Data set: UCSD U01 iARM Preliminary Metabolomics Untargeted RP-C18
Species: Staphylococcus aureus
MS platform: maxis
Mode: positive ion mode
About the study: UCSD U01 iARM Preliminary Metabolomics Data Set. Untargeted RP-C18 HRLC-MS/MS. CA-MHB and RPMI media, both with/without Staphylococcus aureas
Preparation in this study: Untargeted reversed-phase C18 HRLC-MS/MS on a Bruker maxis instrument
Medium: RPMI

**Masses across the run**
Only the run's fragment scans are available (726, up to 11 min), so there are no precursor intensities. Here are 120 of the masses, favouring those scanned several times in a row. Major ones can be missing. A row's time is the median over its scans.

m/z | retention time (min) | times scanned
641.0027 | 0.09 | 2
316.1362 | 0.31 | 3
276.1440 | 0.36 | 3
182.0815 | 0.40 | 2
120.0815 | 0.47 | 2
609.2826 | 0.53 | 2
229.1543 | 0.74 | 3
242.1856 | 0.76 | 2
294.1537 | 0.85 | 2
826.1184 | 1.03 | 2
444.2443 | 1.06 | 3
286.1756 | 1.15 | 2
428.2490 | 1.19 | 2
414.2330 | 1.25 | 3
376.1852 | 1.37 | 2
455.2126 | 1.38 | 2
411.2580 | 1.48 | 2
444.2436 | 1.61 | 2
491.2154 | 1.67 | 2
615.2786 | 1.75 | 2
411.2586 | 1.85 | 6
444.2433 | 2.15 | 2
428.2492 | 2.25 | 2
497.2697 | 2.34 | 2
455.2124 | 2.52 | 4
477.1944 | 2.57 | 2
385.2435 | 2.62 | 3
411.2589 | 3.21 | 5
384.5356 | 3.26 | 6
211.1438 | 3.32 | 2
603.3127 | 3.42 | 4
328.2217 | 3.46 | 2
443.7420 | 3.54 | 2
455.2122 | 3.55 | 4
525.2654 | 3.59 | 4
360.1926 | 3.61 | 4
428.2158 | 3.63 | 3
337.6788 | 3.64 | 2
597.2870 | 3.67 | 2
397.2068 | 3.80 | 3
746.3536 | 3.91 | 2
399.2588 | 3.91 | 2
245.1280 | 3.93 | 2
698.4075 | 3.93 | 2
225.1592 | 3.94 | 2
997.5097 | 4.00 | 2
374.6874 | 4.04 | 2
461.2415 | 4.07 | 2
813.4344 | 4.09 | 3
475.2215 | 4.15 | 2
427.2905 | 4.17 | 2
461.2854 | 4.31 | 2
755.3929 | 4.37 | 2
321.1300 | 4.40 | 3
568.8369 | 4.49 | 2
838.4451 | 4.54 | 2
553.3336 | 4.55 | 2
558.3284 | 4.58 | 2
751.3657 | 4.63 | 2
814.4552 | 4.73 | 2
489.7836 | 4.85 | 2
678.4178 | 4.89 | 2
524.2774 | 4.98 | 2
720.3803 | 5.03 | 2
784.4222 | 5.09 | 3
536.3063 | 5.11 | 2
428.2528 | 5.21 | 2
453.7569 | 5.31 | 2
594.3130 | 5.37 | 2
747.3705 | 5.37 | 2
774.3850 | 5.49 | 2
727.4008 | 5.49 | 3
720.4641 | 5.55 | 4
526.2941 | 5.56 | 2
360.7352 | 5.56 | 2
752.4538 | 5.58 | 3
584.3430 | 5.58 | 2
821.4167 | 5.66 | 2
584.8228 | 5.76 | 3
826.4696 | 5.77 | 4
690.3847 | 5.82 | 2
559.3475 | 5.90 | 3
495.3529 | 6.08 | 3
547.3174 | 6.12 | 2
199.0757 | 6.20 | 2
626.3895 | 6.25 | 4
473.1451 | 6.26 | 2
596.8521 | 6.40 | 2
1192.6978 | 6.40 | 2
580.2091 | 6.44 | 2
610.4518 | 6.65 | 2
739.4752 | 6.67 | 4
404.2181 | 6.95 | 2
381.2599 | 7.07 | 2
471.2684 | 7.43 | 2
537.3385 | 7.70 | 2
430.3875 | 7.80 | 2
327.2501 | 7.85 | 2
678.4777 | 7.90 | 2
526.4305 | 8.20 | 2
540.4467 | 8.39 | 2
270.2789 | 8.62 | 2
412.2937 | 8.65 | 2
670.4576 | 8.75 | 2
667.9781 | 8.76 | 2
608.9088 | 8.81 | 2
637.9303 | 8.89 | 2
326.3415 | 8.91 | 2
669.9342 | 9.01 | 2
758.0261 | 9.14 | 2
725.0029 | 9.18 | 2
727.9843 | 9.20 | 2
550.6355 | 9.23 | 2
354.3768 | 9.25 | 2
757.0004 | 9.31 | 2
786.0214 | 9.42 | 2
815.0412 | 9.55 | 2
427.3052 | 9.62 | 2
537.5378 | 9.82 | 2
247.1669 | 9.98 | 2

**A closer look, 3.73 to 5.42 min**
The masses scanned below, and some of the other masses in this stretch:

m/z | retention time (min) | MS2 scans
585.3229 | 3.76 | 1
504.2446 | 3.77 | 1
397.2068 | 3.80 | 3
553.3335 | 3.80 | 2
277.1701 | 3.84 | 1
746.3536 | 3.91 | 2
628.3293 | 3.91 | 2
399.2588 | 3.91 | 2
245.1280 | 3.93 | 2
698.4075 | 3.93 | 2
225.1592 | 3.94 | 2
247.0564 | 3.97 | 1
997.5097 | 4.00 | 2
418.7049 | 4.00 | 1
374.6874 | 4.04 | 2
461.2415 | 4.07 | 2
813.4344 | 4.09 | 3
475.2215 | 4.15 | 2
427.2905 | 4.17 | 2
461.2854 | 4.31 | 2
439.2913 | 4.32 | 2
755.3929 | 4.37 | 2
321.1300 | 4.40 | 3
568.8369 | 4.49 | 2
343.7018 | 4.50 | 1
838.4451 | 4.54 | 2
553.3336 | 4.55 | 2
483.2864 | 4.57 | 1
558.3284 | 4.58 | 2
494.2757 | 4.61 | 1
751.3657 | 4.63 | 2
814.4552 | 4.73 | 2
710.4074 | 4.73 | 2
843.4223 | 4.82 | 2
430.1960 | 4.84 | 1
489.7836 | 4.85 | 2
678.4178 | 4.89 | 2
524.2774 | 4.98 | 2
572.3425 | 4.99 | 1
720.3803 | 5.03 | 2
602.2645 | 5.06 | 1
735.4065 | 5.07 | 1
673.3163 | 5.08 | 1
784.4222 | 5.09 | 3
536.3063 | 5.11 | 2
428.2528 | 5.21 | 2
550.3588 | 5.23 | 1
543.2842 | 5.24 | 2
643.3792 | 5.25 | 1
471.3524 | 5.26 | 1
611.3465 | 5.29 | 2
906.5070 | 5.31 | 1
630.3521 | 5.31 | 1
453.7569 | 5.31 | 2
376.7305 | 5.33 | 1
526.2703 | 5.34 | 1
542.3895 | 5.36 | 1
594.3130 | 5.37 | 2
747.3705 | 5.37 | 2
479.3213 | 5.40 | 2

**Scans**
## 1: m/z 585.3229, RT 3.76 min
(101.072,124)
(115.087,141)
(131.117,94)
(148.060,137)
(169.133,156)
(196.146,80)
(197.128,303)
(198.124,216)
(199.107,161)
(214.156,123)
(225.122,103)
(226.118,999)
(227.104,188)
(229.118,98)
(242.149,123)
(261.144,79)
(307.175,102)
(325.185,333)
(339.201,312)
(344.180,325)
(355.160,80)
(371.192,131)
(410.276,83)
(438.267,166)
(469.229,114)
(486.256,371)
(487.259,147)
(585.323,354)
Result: [M+H]+ of C26H44N6O9; a weak lead is CC(C)CC(NC(=O)C(CCC(N)=O)NC(=O)C1CCCN1C(=O)C(N)C(C)C)C(=O)NC(CCC(=O)O)C(=O)O or something close to it. This scan alone may not settle the call. Estimated probability 0.50.
Ranked candidates for C26H44N6O9 [M+H]+: 0.18 CC(C)CC(NC(=O)C(CCC(N)=O)NC(=O)C1CCCN1C(=O)C(N)C(C)C)C(=O)NC(CCC(=O)O)C(=O)O; 0.03 CCC(C)C(NC(=O)C(CCC(N)=O)NC(=O)C1CCCN1C(=O)C(N)C(C)C)C(=O)NC(CCC(=O)O)C(=O)O (in silico); 0.79 none of these
Peak assignments: m/z 585.323 precursor; m/z 486.256 C21H36N5O8+ (C5H9NO lost); m/z 469.229 C21H33N4O8+; m/z 438.267 C20H40NO9+; m/z 226.118 C10H16N3O3+; m/z 214.156 C10H20N3O2+; m/z 198.124 C9H16N3O2+; m/z 196.146 C10H18N3O+; m/z 169.133 C9H17N2O+; m/z 148.060 C5H10NO4+; m/z 115.087 C5H11N2O+; m/z 101.072 C4H9N2O+

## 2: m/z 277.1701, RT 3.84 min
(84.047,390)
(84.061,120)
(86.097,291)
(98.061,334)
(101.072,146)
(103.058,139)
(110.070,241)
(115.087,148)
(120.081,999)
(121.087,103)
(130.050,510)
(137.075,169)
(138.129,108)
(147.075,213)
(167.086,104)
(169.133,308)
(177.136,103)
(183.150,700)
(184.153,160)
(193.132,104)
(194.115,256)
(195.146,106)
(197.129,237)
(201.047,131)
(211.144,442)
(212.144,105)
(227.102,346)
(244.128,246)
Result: Small ions: 138.129 C9H16N+, 115.087 C5H11N2O+, 101.072 C4H9N2O+, 86.097 C5H12N+. Often a marker: 86.097 (leucine or isoleucine immonium); isomers are possible.

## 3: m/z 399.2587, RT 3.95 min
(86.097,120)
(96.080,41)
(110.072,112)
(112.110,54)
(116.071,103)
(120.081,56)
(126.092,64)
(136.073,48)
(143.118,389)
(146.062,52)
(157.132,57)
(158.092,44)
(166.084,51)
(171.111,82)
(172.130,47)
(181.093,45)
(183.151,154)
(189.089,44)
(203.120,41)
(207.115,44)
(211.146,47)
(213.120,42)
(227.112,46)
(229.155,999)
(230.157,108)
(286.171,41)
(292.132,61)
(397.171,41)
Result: Likely formula C19H34N4O5 ([M+H]+, ion C19H35N4O5+). Estimated probability 0.80.
Ranked candidates for C19H34N4O5 [M+H]+: 0.15 CCC(C)C(NC(=O)C1CCCN1C(=O)C(NC(=O)C(C)N)C(C)C)C(=O)O; 0.85 none of these
Peak assignments: m/z 229.155 C11H21N2O3+; m/z 227.112 C9H15N4O3+; m/z 213.120 C5H17N4O5+; m/z 211.146 C11H19N2O2+; m/z 207.115 C11H15N2O2+; m/z 203.120 C12H15N2O+; m/z 189.089 C7H13N2O4+; m/z 183.151 C10H19N2O+; m/z 181.093 C4H13N4O4+; m/z 166.084 C4H12N3O4+; m/z 158.092 C6H12N3O2+; m/z 146.062 C9H8NO+; m/z 143.118 C7H15N2O+; m/z 136.073 C3H10N3O3+; m/z 126.092 C7H12NO+; m/z 120.081 C8H10N+; m/z 116.071 C5H10NO2+; m/z 110.072 C5H8N3+; m/z 96.080 C6H10N+; m/z 86.097 C5H12N+

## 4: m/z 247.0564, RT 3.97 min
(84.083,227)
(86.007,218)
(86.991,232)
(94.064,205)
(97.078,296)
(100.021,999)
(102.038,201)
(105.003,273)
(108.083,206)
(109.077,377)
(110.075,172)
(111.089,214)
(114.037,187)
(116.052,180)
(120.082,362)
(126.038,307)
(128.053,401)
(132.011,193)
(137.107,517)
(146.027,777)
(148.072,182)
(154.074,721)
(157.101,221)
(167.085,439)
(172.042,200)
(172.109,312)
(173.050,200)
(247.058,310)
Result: Ranked ion formulas (unconfirmed): C9H15N2O2S2+ 0.38. Small ions: 109.077 C6H9N2+.

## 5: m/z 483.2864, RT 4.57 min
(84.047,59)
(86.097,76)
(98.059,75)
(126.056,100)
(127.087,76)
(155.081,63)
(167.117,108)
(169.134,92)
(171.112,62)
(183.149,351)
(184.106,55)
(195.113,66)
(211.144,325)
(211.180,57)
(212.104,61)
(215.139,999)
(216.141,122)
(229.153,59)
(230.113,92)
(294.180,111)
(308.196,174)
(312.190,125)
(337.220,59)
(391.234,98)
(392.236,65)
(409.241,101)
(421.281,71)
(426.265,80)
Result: Ranked ion formulas (unconfirmed): C28H39N2O5+ 0.19. Small ions: 86.097 C5H12N+.

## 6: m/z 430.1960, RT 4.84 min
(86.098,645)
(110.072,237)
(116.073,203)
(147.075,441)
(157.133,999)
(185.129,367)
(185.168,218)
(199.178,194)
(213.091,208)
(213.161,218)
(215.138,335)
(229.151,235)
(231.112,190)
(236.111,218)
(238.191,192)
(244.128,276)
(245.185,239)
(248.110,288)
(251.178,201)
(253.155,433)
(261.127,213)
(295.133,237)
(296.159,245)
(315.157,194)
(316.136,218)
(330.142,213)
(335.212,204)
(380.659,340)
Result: Small ions: 86.098 C5H12N+. Often a marker: 86.098 (leucine or isoleucine immonium); isomers are possible.

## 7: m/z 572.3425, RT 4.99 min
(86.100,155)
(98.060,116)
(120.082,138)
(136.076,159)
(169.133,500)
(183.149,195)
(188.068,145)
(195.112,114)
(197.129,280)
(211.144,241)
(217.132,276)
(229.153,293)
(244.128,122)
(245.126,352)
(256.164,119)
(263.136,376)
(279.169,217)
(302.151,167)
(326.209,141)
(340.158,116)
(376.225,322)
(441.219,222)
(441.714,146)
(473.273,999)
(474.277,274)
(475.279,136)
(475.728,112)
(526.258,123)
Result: Likely formula C30H45N5O6 ([M+H]+, ion C30H46N5O6+). This scan alone may not settle the call. Estimated probability 0.80.
Ranked candidates for C30H45N5O6 [M+H]+: 0.40 CC(C)CC(NC(=O)C(Cc1ccccc1)NC(=O)C1CCCN1C(=O)C1CCCN1C(=O)C(N)C(C)C)C(=O)O; 0.03 CCC(C)C(NC(=O)C(Cc1ccccc1)NC(=O)C1CCCN1C(=O)C1CCCN1C(=O)C(N)C(C)C)C(=O)O (in silico); 0.57 none of these
Peak assignments: m/z 473.273 C25H37N4O5+ (C5H9NO lost); m/z 441.219 C23H29N4O5+; m/z 340.158 C20H22NO4+; m/z 302.151 C16H20N3O3+; m/z 263.136 C9H19N4O5+; m/z 245.126 C9H17N4O4+; m/z 229.153 C11H21N2O3+; m/z 211.144 C11H19N2O2+; m/z 197.129 C10H17N2O2+; m/z 188.068 C6H10N3O4+; m/z 183.149 C10H19N2O+; m/z 169.133 C9H17N2O+; m/z 136.076 C8H10NO+; m/z 120.082 C8H10N+; m/z 98.060 C5H8NO+

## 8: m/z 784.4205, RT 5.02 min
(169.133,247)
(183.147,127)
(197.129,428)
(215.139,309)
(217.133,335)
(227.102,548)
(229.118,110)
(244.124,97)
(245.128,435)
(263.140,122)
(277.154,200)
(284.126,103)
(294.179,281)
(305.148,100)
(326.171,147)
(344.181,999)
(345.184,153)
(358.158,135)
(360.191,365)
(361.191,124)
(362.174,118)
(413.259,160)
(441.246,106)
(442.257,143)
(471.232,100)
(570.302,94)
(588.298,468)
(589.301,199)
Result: Likely formula C39H57N7O10 ([M+H]+, ion C39H58N7O10+). Estimated probability 0.93.
Ranked candidates for C39H57N7O10 [M+H]+: 0.07 CC(C)C(NC(=O)C(CCC(=O)O)NC(=O)C1CCCN1C(=O)C(Cc1ccccc1)NC(=O)C1CCCN1C(=O)C(NC(=O)C1CCCN1)C(C)C)C(=O)O (in silico); 0.04 CC(C)C(N)C(=O)N1CCCC1C(=O)N1CCCC1C(=O)NC(Cc1ccccc1)C(=O)N1CCCC1C(=O)NC(CCC(=O)O)C(=O)NC(C(=O)O)C(C)C (in silico); 0.89 none of these
Peak assignments: m/z 263.140 C14H19N2O3+; m/z 244.124 C5H18N5O6+; m/z 217.133 C13H17N2O+; m/z 215.139 C10H19N2O3+; m/z 197.129 C10H17N2O2+; m/z 169.133 C9H17N2O+

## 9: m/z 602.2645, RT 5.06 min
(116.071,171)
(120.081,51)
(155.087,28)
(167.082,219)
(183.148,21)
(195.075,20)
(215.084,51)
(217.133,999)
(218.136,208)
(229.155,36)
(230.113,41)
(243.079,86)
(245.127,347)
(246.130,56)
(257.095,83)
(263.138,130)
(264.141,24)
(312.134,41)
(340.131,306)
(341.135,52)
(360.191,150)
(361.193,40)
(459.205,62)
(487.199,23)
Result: Likely formula C29H39N5O7S ([M+H]+, ion C29H40N5O7S+). Estimated probability 0.97.
Ranked candidates for C29H39N5O7S [M+H]+: 0.22 CSCCC(NC(=O)C1CCC(=O)N1)C(=O)N1CCCC1C(=O)NC(Cc1ccccc1)C(=O)N1CCCC1C(=O)O (in silico); 0.78 none of these
Peak assignments: m/z 217.133 C13H17N2O+; m/z 167.082 C8H11N2O2+; m/z 120.081 C8H10N+; m/z 116.071 C5H10NO2+

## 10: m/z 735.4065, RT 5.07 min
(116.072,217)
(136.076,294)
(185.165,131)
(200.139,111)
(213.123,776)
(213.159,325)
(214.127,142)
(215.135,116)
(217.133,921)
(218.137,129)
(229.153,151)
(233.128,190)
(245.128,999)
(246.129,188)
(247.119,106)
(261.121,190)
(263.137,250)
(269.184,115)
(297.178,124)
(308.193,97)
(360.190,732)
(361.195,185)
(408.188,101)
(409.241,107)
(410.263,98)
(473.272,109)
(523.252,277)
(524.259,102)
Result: [M+H]+ of C39H54N6O8; a weak lead is CC(C)CC(N)C(=O)NC(C(=O)NC(Cc1ccc(O)cc1)C(=O)N1CCCC1C(=O)NC(Cc1ccccc1)C(=O)N1CCCC1C(=O)O)C(C)C or something close to it. Estimated probability 0.52.
Ranked candidates for C39H54N6O8 [M+H]+: 0.38 CC(C)CC(N)C(=O)NC(C(=O)NC(Cc1ccc(O)cc1)C(=O)N1CCCC1C(=O)NC(Cc1ccccc1)C(=O)N1CCCC1C(=O)O)C(C)C; 0.03 CCC(C)C(NC(=O)C(N)C(C)C)C(=O)NC(Cc1ccc(O)cc1)C(=O)N1CCCC1C(=O)NC(Cc1ccccc1)C(=O)N1CCCC1C(=O)O (in silico); 0.59 none of these
Peak assignments: m/z 408.188 C18H26N5O6+; m/z 308.193 C11H26N5O5+; m/z 261.121 C9H17N4O5+; m/z 233.128 C13H17N2O2+; m/z 217.133 C13H17N2O+; m/z 200.139 C9H18N3O2+; m/z 185.165 C10H21N2O+; m/z 136.076 C8H10NO+; m/z 116.072 C5H10NO2+

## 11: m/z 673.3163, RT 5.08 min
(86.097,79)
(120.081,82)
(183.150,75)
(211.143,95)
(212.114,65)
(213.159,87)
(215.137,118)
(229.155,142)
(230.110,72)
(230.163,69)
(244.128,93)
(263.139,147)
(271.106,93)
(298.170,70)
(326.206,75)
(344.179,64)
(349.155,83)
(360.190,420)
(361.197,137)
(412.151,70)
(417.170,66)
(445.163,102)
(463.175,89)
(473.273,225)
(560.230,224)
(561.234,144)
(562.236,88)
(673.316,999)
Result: Likely formula C30H46N6O10 ([M+Na]+, ion C30H46N6NaO10+). Another ion of the same compound would help confirm this. Estimated probability 0.71.
Peak assignments: m/z 673.316 precursor; m/z 215.137 C8H20N2NaO3+; m/z 183.150 C10H19N2O+; m/z 120.081 C8H10N+; m/z 86.097 C5H12N+

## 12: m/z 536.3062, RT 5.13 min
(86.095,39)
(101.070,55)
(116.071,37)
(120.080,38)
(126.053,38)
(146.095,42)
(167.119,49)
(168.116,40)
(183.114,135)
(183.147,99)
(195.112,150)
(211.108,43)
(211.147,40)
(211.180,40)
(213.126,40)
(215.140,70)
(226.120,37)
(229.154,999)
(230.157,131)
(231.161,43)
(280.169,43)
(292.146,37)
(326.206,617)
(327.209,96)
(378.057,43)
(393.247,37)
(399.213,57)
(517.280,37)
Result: Likely formula C26H41N5O7 ([M+H]+, ion C26H42N5O7+). Estimated probability 0.95.
Ranked candidates for C26H41N5O7 [M+H]+: 0.10 CCC(C)C(NC(=O)C1CCCN1C(=O)C1CCCN1C(=O)C(NC(=O)C1CCC(=O)N1)C(C)C)C(=O)O (in silico); 0.06 CC(C)CC(NC(=O)C1CCCN1C(=O)C1CCCN1C(=O)C(NC(=O)C1CCC(=O)N1)C(C)C)C(=O)O (in silico); 0.84 none of these
Peak assignments: m/z 399.213 C19H31N2O7+; m/z 229.154 C11H21N2O3+; m/z 215.140 C10H19N2O3+; m/z 211.147 C16H19+; m/z 211.108 C10H15N2O3+; m/z 183.114 C9H15N2O2+; m/z 167.119 C9H15N2O+; m/z 146.095 C10H12N+; m/z 101.070 C4H9N2O+

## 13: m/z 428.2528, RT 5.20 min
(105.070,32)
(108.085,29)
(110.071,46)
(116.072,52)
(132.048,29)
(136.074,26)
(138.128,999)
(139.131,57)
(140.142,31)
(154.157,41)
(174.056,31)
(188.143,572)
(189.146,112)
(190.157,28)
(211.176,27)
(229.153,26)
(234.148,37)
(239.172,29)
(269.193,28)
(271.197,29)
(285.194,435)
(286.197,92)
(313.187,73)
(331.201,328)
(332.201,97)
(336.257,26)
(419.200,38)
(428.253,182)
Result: The ion is C24H34N3O4+. Estimated probability 0.94.
Peak assignments: m/z 428.253 precursor; m/z 331.201 C19H27N2O3+ (C5H7NO lost); m/z 188.143 C13H18N+; m/z 138.128 C9H16N+; m/z 116.072 C5H10NO2+; m/z 110.071 C5H8N3+

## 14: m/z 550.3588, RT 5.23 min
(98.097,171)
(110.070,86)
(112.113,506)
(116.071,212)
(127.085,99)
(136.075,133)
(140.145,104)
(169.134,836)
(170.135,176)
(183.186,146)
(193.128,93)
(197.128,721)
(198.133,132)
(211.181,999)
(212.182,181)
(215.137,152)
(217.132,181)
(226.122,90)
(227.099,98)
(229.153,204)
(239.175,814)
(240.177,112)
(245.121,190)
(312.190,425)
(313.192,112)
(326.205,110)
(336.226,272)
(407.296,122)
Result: Likely formula C28H47N5O6 ([M+H]+, ion C28H48N5O6+). Estimated probability 0.91.
Peak assignments: m/z 239.175 C13H23N2O2+; m/z 227.099 C5H15N4O6+; m/z 226.122 C15H16NO+; m/z 211.181 C12H23N2O+; m/z 197.128 C10H17N2O2+; m/z 193.128 C6H17N4O3+; m/z 183.186 C11H23N2+; m/z 169.134 C9H17N2O+; m/z 140.145 C9H18N+; m/z 116.071 C5H10NO2+; m/z 112.113 C7H14N+; m/z 110.070 C5H8N3+; m/z 98.097 C6H12N+

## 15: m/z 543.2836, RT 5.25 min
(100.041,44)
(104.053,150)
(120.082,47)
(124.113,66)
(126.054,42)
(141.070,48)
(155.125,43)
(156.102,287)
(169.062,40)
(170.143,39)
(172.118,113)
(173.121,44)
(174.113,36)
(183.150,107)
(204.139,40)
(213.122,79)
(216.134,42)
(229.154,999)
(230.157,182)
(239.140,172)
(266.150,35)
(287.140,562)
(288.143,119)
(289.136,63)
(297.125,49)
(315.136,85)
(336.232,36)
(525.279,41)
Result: Tentative composition C25H43N4O7S+. Estimated probability 0.71.
Peak assignments: m/z 525.279 C25H41N4O6S+ (H2O lost); m/z 239.140 C12H19N2O3+; m/z 229.154 C11H21N2O3+; m/z 216.134 C9H18N3O3+; m/z 204.139 C13H18NO+; m/z 183.150 C10H19N2O+; m/z 172.118 C9H18NS+; m/z 156.102 C8H14NO2+; m/z 141.070 C11H9+; m/z 124.113 C8H14N+; m/z 120.082 C8H10N+; m/z 104.053 C4H10NS+; m/z 100.041 C4H6NO2+

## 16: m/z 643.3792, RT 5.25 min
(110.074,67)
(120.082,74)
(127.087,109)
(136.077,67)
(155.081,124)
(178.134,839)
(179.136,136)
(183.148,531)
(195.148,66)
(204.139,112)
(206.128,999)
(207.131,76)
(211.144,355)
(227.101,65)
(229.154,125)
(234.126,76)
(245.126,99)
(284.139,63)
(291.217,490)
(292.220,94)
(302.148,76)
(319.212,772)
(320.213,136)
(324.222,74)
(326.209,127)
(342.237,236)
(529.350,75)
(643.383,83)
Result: Likely formula C33H50N6O7 ([M+H]+, ion C33H51N6O7+). This scan alone may not settle the call. Estimated probability 0.75.
Peak assignments: m/z 643.383 precursor; m/z 229.154 C11H21N2O3+; m/z 211.144 C11H19N2O2+; m/z 204.139 C13H18NO+; m/z 178.134 C10H16N3+; m/z 155.081 C7H11N2O2+; m/z 136.077 C8H10NO+; m/z 127.087 C6H11N2O+; m/z 120.082 C8H10N+

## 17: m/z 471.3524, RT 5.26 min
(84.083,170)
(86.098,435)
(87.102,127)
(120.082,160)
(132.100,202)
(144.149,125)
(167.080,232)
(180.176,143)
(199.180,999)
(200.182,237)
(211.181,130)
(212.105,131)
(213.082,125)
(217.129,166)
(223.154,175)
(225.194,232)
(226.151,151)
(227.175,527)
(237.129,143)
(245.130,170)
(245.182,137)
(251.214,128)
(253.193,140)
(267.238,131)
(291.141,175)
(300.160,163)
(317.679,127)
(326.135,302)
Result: Tentative composition C24H47N4O5+. This spectrum alone may not be enough to confirm it. Estimated probability 0.56.
Peak assignments: m/z 300.160 C13H22N3O5+; m/z 251.214 C15H27N2O+; m/z 245.130 C14H17N2O2+; m/z 237.129 C17H17O+; m/z 227.175 C12H23N2O2+; m/z 217.129 C8H17N4O3+; m/z 212.105 C9H14N3O3+; m/z 211.181 C12H23N2O+; m/z 199.180 C11H23N2O+; m/z 180.176 C12H22N+; m/z 144.149 C7H18N3+; m/z 120.082 C8H10N+; m/z 86.098 C5H12N+; m/z 84.083 C5H10N+

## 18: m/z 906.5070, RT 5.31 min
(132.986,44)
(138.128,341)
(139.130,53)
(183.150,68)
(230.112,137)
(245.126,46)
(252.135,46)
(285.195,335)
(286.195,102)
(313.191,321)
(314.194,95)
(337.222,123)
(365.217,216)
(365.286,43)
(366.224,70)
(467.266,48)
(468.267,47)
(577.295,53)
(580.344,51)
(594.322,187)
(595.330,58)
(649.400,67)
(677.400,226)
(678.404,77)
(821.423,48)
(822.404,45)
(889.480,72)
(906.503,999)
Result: Tentative composition C46H68N9O10+. Another ion of the same compound would help confirm this. Estimated probability 0.59.
Peak assignments: m/z 906.503 precursor; m/z 889.480 C46H65N8O10+ (NH3 lost); m/z 821.423 C41H57N8O10+ (C5H11N lost); m/z 183.150 C10H19N2O+; m/z 138.128 C9H16N+

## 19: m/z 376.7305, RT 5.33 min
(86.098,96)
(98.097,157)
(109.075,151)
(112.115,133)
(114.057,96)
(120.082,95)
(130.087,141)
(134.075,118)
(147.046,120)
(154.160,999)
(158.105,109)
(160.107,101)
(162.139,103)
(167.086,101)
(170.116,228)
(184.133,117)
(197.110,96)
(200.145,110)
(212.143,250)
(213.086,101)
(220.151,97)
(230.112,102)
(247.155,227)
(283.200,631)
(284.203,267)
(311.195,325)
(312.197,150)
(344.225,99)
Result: Small ions: 154.160 C10H20N+, 114.057 C5H8NO2+, 98.097 C6H12N+, 86.098 C5H12N+.

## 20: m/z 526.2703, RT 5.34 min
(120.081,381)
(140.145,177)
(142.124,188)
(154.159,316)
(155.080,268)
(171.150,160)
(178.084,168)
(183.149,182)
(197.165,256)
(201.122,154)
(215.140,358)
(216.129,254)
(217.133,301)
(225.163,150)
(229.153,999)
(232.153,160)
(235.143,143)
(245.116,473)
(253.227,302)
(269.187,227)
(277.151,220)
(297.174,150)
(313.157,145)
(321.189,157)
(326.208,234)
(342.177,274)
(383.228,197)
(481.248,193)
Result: Losses from the precursor: CH3NO to 481.248. Small ions: 154.159 C10H20N+, 140.145 C9H18N+.

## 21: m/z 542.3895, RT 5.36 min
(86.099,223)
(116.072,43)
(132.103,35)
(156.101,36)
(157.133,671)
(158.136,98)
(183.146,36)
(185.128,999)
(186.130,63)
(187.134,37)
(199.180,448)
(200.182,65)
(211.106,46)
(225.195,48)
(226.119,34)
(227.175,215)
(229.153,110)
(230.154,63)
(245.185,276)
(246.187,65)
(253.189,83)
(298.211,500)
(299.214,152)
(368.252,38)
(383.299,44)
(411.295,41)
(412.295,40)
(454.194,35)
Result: Likely formula C27H51N5O6 ([M+H]+, ion C27H52N5O6+). Estimated probability 0.97.
Peak assignments: m/z 411.295 C21H39N4O4+; m/z 253.189 C9H25N4O4+; m/z 245.185 C12H25N2O3+; m/z 230.154 C15H20NO+; m/z 229.153 C11H21N2O3+; m/z 227.175 C12H23N2O2+; m/z 199.180 C11H23N2O+; m/z 185.128 C9H17N2O2+; m/z 157.133 C8H17N2O+; m/z 116.072 C5H10NO2+

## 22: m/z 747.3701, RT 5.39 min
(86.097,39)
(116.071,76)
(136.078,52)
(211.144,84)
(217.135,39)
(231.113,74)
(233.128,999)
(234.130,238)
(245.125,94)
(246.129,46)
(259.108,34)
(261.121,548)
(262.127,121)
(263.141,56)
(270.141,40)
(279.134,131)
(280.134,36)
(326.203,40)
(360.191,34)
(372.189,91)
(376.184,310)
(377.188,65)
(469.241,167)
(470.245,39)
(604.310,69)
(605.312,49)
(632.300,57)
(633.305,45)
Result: Likely formula C39H50N6O9 ([M+H]+, ion C39H51N6O9+). Estimated probability 0.94.
Peak assignments: m/z 632.300 C35H42N3O8+; m/z 326.203 C11H28N5O6+; m/z 270.141 C7H20N5O6+; m/z 245.125 C9H17N4O4+; m/z 233.128 C13H17N2O2+; m/z 231.113 C13H15N2O2+; m/z 211.144 C11H19N2O2+; m/z 136.078 C8H10NO+; m/z 116.071 C5H10NO2+

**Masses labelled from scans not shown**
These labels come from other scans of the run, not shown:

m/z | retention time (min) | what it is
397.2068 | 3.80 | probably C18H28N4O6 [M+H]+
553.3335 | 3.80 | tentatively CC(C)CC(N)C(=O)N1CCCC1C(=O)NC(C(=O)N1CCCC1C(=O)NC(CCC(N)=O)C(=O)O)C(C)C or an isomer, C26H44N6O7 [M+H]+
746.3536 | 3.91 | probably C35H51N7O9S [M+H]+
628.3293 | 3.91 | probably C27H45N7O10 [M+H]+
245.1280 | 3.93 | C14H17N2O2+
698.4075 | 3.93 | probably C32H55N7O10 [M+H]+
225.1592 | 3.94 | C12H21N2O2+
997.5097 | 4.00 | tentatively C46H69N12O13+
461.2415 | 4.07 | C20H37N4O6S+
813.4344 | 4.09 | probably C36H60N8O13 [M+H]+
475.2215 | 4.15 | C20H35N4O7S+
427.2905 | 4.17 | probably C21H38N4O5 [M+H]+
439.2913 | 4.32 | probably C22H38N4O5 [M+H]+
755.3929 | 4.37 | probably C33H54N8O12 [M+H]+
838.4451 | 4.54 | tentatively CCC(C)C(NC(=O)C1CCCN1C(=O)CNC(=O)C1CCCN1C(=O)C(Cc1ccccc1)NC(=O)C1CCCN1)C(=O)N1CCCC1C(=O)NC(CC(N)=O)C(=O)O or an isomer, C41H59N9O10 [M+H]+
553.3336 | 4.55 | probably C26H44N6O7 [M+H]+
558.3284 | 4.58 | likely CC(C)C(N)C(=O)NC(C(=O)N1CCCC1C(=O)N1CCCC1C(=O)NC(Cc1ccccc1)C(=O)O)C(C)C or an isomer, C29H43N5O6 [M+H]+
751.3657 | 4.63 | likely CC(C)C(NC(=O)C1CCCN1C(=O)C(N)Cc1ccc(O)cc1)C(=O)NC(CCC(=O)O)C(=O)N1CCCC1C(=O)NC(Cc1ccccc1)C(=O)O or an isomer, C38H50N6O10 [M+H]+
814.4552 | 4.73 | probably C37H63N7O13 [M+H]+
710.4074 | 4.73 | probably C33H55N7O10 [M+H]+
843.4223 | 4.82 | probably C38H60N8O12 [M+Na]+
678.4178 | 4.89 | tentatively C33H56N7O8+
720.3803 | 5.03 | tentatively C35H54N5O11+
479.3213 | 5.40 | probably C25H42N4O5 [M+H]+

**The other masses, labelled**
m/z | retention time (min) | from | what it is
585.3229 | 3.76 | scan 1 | tentatively CC(C)CC(NC(=O)C(CCC(N)=O)NC(=O)C1CCCN1C(=O)C(N)C(C)C)C(=O)NC(CCC(=O)O)C(=O)O or an isomer, C26H44N6O9 [M+H]+
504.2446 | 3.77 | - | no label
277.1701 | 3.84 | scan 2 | no label
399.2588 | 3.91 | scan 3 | probably C19H34N4O5 [M+H]+
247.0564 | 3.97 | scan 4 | no label
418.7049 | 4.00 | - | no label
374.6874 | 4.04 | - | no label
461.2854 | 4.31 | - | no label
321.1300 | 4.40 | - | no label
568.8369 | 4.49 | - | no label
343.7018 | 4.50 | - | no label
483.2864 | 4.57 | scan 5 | no label
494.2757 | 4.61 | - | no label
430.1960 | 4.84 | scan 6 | no label
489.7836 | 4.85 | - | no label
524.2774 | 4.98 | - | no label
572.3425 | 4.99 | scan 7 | probably C30H45N5O6 [M+H]+
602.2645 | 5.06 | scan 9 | probably C29H39N5O7S [M+H]+
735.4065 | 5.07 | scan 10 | tentatively CC(C)CC(N)C(=O)NC(C(=O)NC(Cc1ccc(O)cc1)C(=O)N1CCCC1C(=O)NC(Cc1ccccc1)C(=O)N1CCCC1C(=O)O)C(C)C or an isomer, C39H54N6O8 [M+H]+
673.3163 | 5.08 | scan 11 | probably C30H46N6O10 [M+Na]+
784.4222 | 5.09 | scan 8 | probably C39H57N7O10 [M+H]+
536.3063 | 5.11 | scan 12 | probably C26H41N5O7 [M+H]+
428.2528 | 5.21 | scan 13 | C24H34N3O4+
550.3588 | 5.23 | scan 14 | probably C28H47N5O6 [M+H]+
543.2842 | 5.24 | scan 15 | tentatively C25H43N4O7S+
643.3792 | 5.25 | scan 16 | probably C33H50N6O7 [M+H]+
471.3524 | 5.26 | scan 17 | tentatively C24H47N4O5+
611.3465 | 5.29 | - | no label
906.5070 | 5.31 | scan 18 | tentatively C46H68N9O10+
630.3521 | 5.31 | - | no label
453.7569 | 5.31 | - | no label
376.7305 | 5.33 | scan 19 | no label
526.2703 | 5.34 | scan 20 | no label
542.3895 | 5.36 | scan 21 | probably C27H51N5O6 [M+H]+
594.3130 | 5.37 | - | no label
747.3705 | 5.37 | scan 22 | probably C39H50N6O9 [M+H]+